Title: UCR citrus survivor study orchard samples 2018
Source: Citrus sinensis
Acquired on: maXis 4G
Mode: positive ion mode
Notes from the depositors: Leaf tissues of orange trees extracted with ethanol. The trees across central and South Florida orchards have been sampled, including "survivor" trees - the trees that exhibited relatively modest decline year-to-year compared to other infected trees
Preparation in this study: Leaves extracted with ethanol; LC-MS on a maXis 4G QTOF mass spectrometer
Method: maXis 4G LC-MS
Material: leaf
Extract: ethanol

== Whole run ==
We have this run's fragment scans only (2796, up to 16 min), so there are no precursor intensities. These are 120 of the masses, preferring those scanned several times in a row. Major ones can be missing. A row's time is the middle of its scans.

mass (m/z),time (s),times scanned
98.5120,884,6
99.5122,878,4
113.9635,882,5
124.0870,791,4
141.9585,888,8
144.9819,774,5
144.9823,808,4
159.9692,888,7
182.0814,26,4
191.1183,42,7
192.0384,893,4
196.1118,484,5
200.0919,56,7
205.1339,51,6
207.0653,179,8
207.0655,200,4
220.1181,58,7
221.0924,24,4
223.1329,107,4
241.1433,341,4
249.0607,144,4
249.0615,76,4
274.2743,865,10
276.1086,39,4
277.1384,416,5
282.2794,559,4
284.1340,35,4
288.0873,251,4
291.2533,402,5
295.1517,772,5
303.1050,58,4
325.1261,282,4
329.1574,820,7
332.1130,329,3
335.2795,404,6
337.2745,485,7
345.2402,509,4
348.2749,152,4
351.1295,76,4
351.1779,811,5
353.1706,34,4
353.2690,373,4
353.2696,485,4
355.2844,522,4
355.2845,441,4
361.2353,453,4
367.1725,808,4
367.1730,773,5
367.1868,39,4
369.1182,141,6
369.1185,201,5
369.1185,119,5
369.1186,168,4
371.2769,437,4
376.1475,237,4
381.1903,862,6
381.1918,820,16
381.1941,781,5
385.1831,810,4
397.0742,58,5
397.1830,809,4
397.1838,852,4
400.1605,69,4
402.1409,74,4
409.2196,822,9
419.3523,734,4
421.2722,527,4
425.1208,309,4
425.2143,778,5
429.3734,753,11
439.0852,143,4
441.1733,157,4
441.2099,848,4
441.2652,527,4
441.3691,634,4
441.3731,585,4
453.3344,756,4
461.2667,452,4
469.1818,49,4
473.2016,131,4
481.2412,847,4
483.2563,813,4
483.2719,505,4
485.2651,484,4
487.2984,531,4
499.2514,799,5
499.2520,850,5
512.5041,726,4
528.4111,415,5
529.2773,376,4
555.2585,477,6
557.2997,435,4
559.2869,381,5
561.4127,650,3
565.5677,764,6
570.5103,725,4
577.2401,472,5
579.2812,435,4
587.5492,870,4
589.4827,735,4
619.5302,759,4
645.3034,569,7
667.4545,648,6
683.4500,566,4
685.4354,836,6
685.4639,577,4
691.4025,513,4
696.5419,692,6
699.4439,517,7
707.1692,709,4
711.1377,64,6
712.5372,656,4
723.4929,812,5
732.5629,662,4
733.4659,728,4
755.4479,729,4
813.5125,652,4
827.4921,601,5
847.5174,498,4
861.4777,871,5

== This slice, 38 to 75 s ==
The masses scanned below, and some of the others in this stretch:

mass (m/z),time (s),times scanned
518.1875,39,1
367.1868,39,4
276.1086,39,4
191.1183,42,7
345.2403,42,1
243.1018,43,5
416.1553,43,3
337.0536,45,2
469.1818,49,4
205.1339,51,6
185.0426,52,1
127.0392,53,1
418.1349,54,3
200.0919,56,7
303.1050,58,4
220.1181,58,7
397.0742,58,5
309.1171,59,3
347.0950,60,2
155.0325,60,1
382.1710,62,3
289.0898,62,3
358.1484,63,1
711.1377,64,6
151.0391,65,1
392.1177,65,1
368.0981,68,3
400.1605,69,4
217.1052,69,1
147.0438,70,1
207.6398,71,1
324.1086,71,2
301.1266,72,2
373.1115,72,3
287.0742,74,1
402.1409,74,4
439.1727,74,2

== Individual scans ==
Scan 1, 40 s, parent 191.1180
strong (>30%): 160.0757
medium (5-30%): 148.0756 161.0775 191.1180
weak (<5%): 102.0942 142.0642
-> [M+H]+ of C11H14N2O, probably N-Methylserotonin, CNCCc1c[nH]c2ccc(O)cc12. Likely class: Indoles and derivatives.
Possible structures for C11H14N2O [M+H]+ (probability): 0.77 N-Methylserotonin, CNCCc1c[nH]c2ccc(O)cc12; 0.23 other
Assigned peaks: 191.1180 precursor; 160.0757 C10H10NO+ loss of CH5N; 148.0756 C9H10NO+ loss of C2H5N

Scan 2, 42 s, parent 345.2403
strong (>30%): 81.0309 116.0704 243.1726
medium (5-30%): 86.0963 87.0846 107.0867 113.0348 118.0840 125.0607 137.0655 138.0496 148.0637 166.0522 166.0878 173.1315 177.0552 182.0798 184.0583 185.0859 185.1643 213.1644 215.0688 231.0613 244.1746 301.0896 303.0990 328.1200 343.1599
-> Fragments with one fitting formula: 173.1315 C13H17+, 116.0704 C5H10NO2+, 113.0348 C4H5N2O2+, 86.0963 C5H12N+.

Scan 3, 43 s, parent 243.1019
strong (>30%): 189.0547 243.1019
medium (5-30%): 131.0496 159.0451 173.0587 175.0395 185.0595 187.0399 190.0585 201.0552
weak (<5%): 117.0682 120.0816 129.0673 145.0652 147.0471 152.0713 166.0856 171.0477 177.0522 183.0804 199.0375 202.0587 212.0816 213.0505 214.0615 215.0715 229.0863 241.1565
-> The ion is C15H15O3+. Likely class: Coumarins and derivatives.
Assigned peaks: 243.1019 precursor; 229.0863 C14H13O3+ loss of CH2; 201.0552 C12H9O3+ loss of C3H6; 189.0547 C11H9O3+ loss of C4H6; 187.0399 C11H7O3+ loss of C4H8; 185.0595 C12H9O2+ loss of C3H6O; 183.0804 C13H11O+ loss of C2H4O2; 175.0395 C10H7O3+ loss of C5H8; 173.0587 C11H9O2+ loss of C4H6O; 145.0652 C10H9O+ loss of C5H6O2; 131.0496 C9H7O+ loss of C6H8O2

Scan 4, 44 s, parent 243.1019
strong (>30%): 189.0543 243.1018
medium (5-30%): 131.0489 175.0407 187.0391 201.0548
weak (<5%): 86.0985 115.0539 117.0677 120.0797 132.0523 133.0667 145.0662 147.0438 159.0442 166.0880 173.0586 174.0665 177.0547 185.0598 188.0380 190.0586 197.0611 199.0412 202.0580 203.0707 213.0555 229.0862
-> The ion is C15H15O3+.
Assigned peaks: 243.1018 precursor; 229.0862 C14H13O3+ loss of CH2; 213.0555 C13H9O3+ loss of C2H6; 203.0707 C12H11O3+ loss of C3H4; 201.0548 C12H9O3+ loss of C3H6; 189.0543 C11H9O3+ loss of C4H6; 187.0391 C11H7O3+ loss of C4H8; 185.0598 C12H9O2+ loss of C3H6O; 177.0547 C10H9O3+ loss of C5H6; 159.0442 C10H7O2+ loss of C5H8O; 147.0438 C9H7O2+ loss of C6H8O; 131.0489 C9H7O+ loss of C6H8O2

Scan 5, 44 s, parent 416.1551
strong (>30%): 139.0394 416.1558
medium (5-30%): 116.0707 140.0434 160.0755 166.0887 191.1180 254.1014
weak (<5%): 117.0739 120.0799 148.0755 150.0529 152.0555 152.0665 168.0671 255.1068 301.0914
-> Tentative composition C18H26NO10+.
Assigned peaks: 416.1558 precursor; 301.0914 C13H17O8+ loss of C5H9NO2; 254.1014 C12H16NO5+ loss of C6H10O5; 160.0755 C10H10NO+; 139.0394 C7H7O3+; 116.0707 C5H10NO2+

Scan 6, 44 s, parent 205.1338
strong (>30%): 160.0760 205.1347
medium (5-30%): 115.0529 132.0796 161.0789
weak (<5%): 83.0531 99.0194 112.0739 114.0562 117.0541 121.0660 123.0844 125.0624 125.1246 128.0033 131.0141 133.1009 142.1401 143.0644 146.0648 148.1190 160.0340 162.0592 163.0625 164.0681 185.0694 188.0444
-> Ion C12H17N2O+, likely [M+H]+ of C12H16N2O; structure open. Likely class: Indoles and derivatives. This scan alone may not settle the call.
Possible structures for C12H16N2O [M+H]+ (probability): 0.28 Psilocin, CN(C)CCc1c[nH]c2cccc(O)c12; 0.03 Bufotenine, CN(C)CCc1c[nH]c2ccc(O)cc12; 0.69 other
Assigned peaks: 205.1347 precursor; 160.0760 C10H10NO+ loss of C2H7N

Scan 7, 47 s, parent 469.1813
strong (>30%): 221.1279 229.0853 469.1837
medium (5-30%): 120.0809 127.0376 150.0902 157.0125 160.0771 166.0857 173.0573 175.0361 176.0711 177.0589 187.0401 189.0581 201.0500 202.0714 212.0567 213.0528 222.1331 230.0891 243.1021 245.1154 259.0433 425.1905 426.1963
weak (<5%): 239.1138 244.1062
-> Precursor loses CO2 to 425.1905. Fragments with one fitting formula: 120.0809 C8H10N+.

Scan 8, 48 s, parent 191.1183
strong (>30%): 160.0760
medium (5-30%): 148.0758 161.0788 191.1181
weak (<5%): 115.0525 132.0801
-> The ion is C11H15N2O+. Likely class: Indoles and derivatives.
Assigned peaks: 191.1181 precursor; 160.0760 C10H10NO+ loss of CH5N; 148.0758 C9H10NO+ loss of C2H5N

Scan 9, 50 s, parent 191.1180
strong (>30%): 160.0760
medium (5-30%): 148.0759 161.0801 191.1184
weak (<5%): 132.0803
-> The ion is C11H15N2O+. Likely class: Indoles and derivatives.
Assigned peaks: 191.1184 precursor; 160.0760 C10H10NO+ loss of CH5N; 148.0759 C9H10NO+ loss of C2H5N

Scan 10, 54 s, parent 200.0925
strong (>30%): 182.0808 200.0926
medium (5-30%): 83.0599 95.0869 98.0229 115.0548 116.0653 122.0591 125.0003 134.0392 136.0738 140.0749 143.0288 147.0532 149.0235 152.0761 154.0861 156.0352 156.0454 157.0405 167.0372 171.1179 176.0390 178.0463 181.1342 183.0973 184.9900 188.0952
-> The ion is C9H14NO4+.
Assigned peaks: 200.0926 precursor; 182.0808 C9H12NO3+ loss of H2O; 154.0861 C8H12NO2+ loss of CH2O2; 122.0591 C7H8NO+ loss of C2H6O3; 98.0229 C4H4NO2+ loss of C5H10O2

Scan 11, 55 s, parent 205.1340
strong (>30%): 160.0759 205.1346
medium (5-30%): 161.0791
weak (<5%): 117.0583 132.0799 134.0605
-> Ion C12H17N2O+, likely [M+H]+ of C12H16N2O; structure open. Likely class: Indoles and derivatives.
Possible structures for C12H16N2O [M+H]+ (probability): 0.28 Bufotenine, CN(C)CCc1c[nH]c2ccc(O)cc12; 0.08 Psilocin, CN(C)CCc1c[nH]c2cccc(O)c12; 0.64 other
Assigned peaks: 205.1346 precursor; 160.0759 C10H10NO+ loss of C2H7N

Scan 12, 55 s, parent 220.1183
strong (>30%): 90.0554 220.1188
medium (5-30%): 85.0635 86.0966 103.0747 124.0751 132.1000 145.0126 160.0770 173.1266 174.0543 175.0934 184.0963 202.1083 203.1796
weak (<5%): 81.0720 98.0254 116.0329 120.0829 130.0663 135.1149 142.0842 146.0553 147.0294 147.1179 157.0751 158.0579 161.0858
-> The ion is C9H18NO5+.
Assigned peaks: 220.1188 precursor; 202.1083 C9H16NO4+ loss of H2O; 184.0963 C9H14NO3+ loss of 2 H2O; 147.0294 C5H7O5+ loss of C4H11N; 124.0751 C7H10NO+; 103.0747 C5H11O2+ loss of C4H7NO3; 90.0554 C3H8NO2+ loss of C6H10O3; 86.0966 C5H12N+ loss of C4H6O5

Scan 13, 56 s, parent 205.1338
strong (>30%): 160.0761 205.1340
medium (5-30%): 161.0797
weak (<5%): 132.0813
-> Ion C12H17N2O+, likely [M+H]+ of C12H16N2O; structure open. Likely class: Indoles and derivatives.
Assigned peaks: 205.1340 precursor; 160.0761 C10H10NO+ loss of C2H7N

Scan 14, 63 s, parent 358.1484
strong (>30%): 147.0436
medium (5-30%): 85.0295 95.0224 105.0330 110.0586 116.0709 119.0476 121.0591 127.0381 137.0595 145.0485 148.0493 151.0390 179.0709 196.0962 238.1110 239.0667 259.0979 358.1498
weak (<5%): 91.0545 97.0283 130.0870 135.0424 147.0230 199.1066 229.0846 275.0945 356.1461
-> Precursor loses C6H10O5 to 196.0962. Fragments with one fitting formula: 116.0709 C5H10NO2+.

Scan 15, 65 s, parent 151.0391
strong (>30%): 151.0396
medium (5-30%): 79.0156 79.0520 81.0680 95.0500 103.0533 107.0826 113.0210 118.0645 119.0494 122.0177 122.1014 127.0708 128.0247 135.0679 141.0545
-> Tentative composition C8H7O3+. May be an in-source fragment.

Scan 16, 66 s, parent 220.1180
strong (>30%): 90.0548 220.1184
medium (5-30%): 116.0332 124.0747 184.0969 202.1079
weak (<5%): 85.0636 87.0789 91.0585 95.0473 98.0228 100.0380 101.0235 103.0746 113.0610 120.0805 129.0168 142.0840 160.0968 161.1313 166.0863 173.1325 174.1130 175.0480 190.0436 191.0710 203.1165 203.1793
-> [M+H]+ of pantothenic acid (C9H17NO5); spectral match. CC(C)(CO)C(O)C(=O)NCCC(=O)O No standard was run, so an isomer is possible. Belongs to Organooxygen compounds.
Assigned peaks: 220.1184 precursor; 202.1079 C9H16NO4+ loss of H2O; 184.0969 C9H14NO3+ loss of 2 H2O; 174.1130 C8H16NO3+ loss of CH2O2; 166.0863 C9H12NO2+ loss of 3 H2O; 160.0968 C7H14NO3+ from *CNC(=O)C(O)C(C)(C)CO; 124.0747 C7H10NO+; 116.0332 C4H6NO3+ from *C(=O)NCCC(=O)O; 103.0746 C5H11O2+ from *C(O)C(C)(C)CO; 98.0228 C4H4NO2+; 90.0548 C3H8NO2+ loss of C6H10O3

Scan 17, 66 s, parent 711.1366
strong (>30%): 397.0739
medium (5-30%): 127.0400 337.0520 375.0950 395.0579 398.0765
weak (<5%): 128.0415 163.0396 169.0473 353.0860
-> Tentative composition C28H32NaO20+.
Assigned peaks: 397.0739 C15H18NaO11+; 395.0579 C15H16NaO11+; 337.0520 C13H14NaO9+

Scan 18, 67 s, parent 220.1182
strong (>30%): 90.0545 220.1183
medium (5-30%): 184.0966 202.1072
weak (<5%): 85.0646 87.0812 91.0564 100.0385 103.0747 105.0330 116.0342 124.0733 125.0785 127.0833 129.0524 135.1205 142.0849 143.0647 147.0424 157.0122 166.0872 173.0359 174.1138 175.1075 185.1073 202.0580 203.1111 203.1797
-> pantothenic acid, CC(C)(CO)C(O)C(=O)NCCC(=O)O; C9H17NO5, [M+H]+. No standard was run. Likely class: Organooxygen compounds.
Possible structures for C9H17NO5 [M+H]+ (probability): 0.90 pantothenic acid, CC(C)(CO)C(O)C(=O)NCCC(=O)O; 0.10 other
Assigned peaks: 220.1183 precursor; 202.1072 C9H16NO4+ loss of H2O; 184.0966 C9H14NO3+ loss of 2 H2O; 116.0342 C4H6NO3+ from *C(=O)NCCC(=O)O; 103.0747 C5H11O2+ from *C(O)C(C)(C)CO; 90.0545 C3H8NO2+ loss of C6H10O3

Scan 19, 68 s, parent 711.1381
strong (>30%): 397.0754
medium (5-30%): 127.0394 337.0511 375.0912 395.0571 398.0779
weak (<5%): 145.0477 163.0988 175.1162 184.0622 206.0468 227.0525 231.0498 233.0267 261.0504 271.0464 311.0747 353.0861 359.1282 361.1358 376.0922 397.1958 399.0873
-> Tentative composition C28H32NaO20+.
Assigned peaks: 395.0571 C15H16NaO11+; 127.0394 C6H7O3+

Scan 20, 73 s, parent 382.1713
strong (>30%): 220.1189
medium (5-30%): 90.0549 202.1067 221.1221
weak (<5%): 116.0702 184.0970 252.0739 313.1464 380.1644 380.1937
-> Tentatively CC(C)(COC1OC(CO)C(O)C(O)C1O)C(O)C(=O)NCCC(=O)O or a related isomer (C15H27NO10, [M+H]+). Likely class: Fatty Acyls.
Possible structures for C15H27NO10 [M+H]+ (probability): 0.23 CC(C)(COC1OC(CO)C(O)C(O)C1O)C(O)C(=O)NCCC(=O)O; 0.77 other
Assigned peaks: 220.1189 C9H18NO5+ loss of C6H10O5; 202.1067 C9H16NO4+ loss of C6H12O6; 184.0970 C9H14NO3+ loss of C6H14O7; 90.0549 C3H8NO2+

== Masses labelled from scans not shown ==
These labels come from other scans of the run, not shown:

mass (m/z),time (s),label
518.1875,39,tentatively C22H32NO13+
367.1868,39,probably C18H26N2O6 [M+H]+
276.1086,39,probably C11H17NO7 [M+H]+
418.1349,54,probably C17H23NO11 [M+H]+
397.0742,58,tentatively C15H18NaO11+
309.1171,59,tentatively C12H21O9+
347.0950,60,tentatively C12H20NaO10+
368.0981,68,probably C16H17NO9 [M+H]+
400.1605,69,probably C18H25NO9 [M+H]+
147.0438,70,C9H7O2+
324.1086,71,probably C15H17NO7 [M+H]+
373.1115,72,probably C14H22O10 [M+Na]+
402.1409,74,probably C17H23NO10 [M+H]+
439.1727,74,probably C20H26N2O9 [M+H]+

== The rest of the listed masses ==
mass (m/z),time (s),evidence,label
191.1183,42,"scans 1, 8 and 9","likely N-Methylserotonin, C11H14N2O [M+H]+"
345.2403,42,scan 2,no label
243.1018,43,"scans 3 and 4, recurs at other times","C15H15O3+ (perhaps background, or a peak's tail)"
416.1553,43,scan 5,tentatively C18H26NO10+
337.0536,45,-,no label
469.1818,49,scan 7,no label
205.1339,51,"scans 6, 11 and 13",probably C12H16N2O [M+H]+
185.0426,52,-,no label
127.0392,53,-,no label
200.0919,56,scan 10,C9H14NO4+
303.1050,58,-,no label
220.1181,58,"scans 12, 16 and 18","putatively pantothenic acid, C9H17NO5 [M+H]+"
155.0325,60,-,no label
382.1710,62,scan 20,"tentatively CC(C)(COC1OC(CO)C(O)C(O)C1O)C(O)C(=O)NCCC(=O)O or an isomer, C15H27NO10 [M+H]+"
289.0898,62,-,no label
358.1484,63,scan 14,no label
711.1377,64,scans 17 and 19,tentatively C28H32NaO20+
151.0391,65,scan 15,tentatively C8H7O3+
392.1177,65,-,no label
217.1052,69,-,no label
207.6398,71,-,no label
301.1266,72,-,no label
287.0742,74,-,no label